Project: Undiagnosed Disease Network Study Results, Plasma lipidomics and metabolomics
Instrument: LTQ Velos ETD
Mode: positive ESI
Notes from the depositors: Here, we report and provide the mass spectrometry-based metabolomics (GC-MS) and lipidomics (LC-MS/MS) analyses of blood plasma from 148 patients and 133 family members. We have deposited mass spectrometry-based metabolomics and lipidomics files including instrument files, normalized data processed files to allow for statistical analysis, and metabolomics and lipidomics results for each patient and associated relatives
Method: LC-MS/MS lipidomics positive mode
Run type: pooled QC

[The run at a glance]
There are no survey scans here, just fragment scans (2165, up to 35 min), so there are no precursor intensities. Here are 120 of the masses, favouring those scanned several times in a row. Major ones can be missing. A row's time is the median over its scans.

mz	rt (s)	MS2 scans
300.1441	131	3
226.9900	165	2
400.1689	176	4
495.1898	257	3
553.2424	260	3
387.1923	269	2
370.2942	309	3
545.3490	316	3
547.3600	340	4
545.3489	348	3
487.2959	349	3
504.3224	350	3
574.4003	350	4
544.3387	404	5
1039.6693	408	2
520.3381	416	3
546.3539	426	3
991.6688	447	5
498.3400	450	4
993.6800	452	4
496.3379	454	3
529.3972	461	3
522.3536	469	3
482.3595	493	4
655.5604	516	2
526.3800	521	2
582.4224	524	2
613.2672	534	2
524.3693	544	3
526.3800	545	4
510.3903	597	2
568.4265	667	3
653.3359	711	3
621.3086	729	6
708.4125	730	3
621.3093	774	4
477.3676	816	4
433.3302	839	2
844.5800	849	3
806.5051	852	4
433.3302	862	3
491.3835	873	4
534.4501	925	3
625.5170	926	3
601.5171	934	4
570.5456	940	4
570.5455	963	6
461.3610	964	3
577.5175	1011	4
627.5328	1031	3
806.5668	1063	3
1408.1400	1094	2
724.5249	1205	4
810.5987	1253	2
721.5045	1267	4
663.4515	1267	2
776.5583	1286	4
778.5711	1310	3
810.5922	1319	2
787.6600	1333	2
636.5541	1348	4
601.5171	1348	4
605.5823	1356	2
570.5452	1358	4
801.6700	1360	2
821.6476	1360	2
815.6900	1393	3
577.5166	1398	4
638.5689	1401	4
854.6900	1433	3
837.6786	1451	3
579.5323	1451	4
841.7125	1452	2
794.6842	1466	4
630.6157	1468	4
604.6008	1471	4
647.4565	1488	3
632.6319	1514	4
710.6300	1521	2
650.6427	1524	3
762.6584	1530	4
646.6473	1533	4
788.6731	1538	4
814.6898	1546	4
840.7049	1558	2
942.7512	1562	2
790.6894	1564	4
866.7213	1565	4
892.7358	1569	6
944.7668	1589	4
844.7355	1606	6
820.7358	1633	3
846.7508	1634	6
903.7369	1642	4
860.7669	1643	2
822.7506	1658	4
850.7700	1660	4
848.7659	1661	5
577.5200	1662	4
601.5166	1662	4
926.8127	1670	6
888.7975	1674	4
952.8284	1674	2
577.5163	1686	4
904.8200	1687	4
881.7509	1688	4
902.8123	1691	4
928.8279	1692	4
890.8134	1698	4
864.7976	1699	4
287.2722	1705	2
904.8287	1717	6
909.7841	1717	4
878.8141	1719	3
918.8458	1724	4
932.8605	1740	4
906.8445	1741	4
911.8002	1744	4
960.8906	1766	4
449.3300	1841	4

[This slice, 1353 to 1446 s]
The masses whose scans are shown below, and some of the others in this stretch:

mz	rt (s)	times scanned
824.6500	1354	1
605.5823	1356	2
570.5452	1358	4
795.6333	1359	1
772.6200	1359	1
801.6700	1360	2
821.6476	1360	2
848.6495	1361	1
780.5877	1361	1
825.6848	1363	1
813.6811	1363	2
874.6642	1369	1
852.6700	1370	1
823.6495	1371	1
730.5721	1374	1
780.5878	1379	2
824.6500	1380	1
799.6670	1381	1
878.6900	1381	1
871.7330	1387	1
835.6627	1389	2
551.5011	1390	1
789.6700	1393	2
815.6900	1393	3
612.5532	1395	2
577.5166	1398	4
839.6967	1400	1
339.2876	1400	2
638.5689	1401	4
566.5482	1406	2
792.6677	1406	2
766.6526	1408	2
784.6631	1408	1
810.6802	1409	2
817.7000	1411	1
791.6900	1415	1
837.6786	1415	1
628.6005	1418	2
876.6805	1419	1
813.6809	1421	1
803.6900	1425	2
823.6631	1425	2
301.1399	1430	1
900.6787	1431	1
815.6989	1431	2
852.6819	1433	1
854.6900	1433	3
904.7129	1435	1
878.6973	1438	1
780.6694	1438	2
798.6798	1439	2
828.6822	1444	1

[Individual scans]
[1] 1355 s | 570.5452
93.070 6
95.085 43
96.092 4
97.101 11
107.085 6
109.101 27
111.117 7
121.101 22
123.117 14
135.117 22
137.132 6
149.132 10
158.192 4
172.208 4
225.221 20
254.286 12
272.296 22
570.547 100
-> Ion formula probably C35H72NO4+. A better scan would help confirm this.
Annotated peaks: m/z 570.547 C35H72NO4+ (precursor); m/z 225.221 C15H29O+; m/z 149.132 C11H17+; m/z 137.132 C10H17+; m/z 135.117 C10H15+; m/z 123.117 C9H15+; m/z 121.101 C9H13+; m/z 111.117 C8H15+; m/z 109.101 C8H13+; m/z 107.085 C8H11+; m/z 97.101 C7H13+; m/z 95.085 C7H11+; m/z 93.070 C7H9+

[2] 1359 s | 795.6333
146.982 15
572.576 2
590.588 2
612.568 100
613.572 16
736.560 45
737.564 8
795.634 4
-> C44H89N2NaO6P+; most likely C44H89N2O6P as [M+Na]+. No structure assigned. Likely class: Sphingolipids.
Annotated peaks: m/z 795.634 C44H89N2NaO6P+ (precursor); m/z 736.560 C41H80NNaO6P+ (C3H9N lost); m/z 146.982 C2H5NaO4P+

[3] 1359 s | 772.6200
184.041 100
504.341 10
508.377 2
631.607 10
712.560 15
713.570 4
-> Ion formula probably C44H87NO7P+. A better scan would help confirm this. Much of the strong signal is not assigned to this ion.

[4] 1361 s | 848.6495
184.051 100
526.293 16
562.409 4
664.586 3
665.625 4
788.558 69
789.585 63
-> Ion formula probably C50H91NO7P+. A better scan would help confirm this.

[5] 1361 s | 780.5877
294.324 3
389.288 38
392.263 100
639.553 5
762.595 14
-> Ion formula probably C45H83NO7P+.

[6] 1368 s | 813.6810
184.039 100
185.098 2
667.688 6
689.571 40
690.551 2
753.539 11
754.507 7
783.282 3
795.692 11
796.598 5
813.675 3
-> Ion formula probably C47H94N2O6P+.
Annotated peaks: m/z 813.675 C47H94N2O6P+ (precursor); m/z 184.039 C11H6NO2+

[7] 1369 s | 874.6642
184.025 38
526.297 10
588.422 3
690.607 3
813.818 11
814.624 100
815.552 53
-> Ion formula probably C52H93NO7P+. A better scan would help confirm this.

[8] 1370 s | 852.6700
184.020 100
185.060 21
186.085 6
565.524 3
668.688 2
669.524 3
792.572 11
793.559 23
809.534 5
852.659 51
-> Ion formula probably C50H93NO7P+. What was isolated is the M+2 isotope of that ion.

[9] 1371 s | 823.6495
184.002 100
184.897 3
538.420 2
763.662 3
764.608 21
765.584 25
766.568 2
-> Ion formula probably C46H91N2NaO6P+. What was isolated is the M+2 isotope of that ion.

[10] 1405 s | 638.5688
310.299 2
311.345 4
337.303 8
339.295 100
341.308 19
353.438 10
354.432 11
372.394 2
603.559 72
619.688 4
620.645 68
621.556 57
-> Ion formula probably C39H76NO5+. A better scan would help confirm this.

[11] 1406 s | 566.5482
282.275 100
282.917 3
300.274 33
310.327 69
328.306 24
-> Ion formula probably C36H72NO3+. Much of the strong signal is not assigned to this ion.

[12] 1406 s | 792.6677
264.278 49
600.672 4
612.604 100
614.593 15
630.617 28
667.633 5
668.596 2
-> C48H90NO7+; most likely C48H91NO8 as [M+H-H2O]+. No structure assigned.
Annotated peaks: m/z 630.617 C42H80NO2+

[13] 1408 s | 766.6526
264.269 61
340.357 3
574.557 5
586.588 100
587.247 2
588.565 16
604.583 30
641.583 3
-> Tentatively the lipid HexCer 40:1;O2 (C46H89NO8, [M+H-H2O]+).
Annotated peaks: m/z 604.583 C43H74N+; m/z 586.588 C40H76NO+; m/z 574.557 C38H72NO2+; m/z 264.269 C18H34N+

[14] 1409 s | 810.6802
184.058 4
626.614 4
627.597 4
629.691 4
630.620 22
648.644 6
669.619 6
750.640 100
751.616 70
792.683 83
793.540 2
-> Composition C48H92NO8+; not identified further. A better scan would help confirm this.

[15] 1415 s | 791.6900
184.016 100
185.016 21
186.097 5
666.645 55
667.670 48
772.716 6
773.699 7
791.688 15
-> Ion formula probably C45H94N2O6P+. What was isolated is the M+2 isotope of that ion.

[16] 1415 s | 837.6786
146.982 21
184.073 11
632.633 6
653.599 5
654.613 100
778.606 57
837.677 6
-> Probably SM 42:1;O2, C47H95N2O6P, as [M+Na]+.
Annotated peaks: m/z 837.677 C47H95N2NaO6P+ (precursor); m/z 778.606 C44H86NNaO6P+ (C3H9N lost); m/z 654.613 C42H81NNaO2+; m/z 146.982 C2H5NaO4P+

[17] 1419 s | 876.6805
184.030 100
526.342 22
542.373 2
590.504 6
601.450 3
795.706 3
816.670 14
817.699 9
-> Probably PC O-44:6, C52H94NO7P, as [M+H]+. A better scan would help confirm this.
Annotated peaks: m/z 526.342 C29H51O6P+•

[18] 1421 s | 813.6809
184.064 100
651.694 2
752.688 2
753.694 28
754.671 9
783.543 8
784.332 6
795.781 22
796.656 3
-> [M+H]+ of SM 42:2;O2, C47H93N2O6P. A better scan would help confirm this.

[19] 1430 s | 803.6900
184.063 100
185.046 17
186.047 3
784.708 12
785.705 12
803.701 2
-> Ion formula probably C46H94N2O6P+. What was isolated is the M+2 isotope of that ion.

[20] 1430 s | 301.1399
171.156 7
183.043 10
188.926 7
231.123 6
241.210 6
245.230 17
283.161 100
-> Composition C16H22NaO4+; not identified further. Another ion of the same compound would help confirm this.

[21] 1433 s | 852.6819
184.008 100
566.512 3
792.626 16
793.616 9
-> Probably PC O-42:4, C50H94NO7P, as [M+H]+. A better scan would help confirm this.
Annotated peaks: m/z 792.626 C47H87NO6P+ (C3H8O lost)

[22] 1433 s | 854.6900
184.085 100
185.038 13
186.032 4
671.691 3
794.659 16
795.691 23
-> Ion formula probably C50H95NO7P+. What was isolated is the M+2 isotope of that ion.

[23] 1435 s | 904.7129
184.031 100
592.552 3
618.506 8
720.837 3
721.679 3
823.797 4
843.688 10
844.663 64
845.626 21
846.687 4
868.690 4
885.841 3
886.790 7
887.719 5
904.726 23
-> Tentatively the lipid PC O-46:6 (C54H98NO7P, [M+H]+). A better scan would help confirm this.
Annotated peaks: m/z 868.690 C54H95NO5P+ (2 H2O lost)

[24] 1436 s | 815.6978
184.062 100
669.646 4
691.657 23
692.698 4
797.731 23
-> Ion formula probably C47H96N2O6P+.

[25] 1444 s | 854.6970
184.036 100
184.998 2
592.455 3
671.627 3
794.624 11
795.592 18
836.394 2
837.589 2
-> Ion formula probably C50H97NO7P+. A better scan would help confirm this.
Annotated peaks: m/z 184.036 C4H11NO5P+

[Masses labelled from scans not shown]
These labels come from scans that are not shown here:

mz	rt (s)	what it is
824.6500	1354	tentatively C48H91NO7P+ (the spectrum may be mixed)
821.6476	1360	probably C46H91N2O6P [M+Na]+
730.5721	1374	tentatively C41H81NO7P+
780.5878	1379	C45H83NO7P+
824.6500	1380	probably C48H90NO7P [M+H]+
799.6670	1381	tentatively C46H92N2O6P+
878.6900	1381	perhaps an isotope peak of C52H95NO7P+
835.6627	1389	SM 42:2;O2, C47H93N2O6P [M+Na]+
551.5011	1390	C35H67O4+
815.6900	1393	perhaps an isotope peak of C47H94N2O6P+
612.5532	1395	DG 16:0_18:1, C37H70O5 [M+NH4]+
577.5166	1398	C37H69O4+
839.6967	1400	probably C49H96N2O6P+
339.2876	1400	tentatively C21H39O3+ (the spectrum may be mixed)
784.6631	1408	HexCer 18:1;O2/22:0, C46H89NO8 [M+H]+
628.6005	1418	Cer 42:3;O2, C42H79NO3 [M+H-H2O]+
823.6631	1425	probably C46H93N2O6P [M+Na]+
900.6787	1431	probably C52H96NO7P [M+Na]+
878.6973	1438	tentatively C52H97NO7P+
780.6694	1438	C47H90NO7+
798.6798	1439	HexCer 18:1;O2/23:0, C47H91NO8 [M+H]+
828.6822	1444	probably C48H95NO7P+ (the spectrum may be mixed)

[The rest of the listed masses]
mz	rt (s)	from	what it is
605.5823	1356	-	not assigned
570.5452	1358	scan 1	tentatively C35H72NO4+
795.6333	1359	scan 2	probably C44H89N2O6P [M+Na]+
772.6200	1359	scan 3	tentatively C44H87NO7P+ (the spectrum may be mixed)
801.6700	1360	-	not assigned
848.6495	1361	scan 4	tentatively C50H91NO7P+
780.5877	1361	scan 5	tentatively C45H83NO7P+
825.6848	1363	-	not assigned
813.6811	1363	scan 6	tentatively C47H94N2O6P+
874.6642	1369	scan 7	tentatively C52H93NO7P+
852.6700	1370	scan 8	perhaps an isotope peak of C50H93NO7P+
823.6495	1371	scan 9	perhaps an isotope peak of C46H91N2NaO6P+
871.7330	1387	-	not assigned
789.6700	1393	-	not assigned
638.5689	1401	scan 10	tentatively C39H76NO5+
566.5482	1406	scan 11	tentatively C36H72NO3+ (the spectrum may be mixed)
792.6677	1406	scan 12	probably C48H91NO8 [M+H-H2O]+
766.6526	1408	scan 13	tentatively HexCer 40:1;O2, C46H89NO8 [M+H-H2O]+
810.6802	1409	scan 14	probably C48H92NO8+
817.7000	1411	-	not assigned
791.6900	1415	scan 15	perhaps an isotope peak of C45H94N2O6P+
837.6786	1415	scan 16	likely SM 42:1;O2, C47H95N2O6P [M+Na]+
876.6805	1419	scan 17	likely PC O-44:6, C52H94NO7P [M+H]+
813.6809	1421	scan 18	likely SM 42:2;O2, C47H93N2O6P [M+H]+
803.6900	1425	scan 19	perhaps an isotope peak of C46H94N2O6P+
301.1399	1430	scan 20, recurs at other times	probably C16H22NaO4+ (perhaps background, or a peak's tail)
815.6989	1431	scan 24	tentatively C47H96N2O6P+
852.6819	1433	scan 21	likely PC O-42:4, C50H94NO7P [M+H]+
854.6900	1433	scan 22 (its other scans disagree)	perhaps an isotope peak of C50H95NO7P+
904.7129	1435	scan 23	tentatively PC O-46:6, C54H98NO7P [M+H]+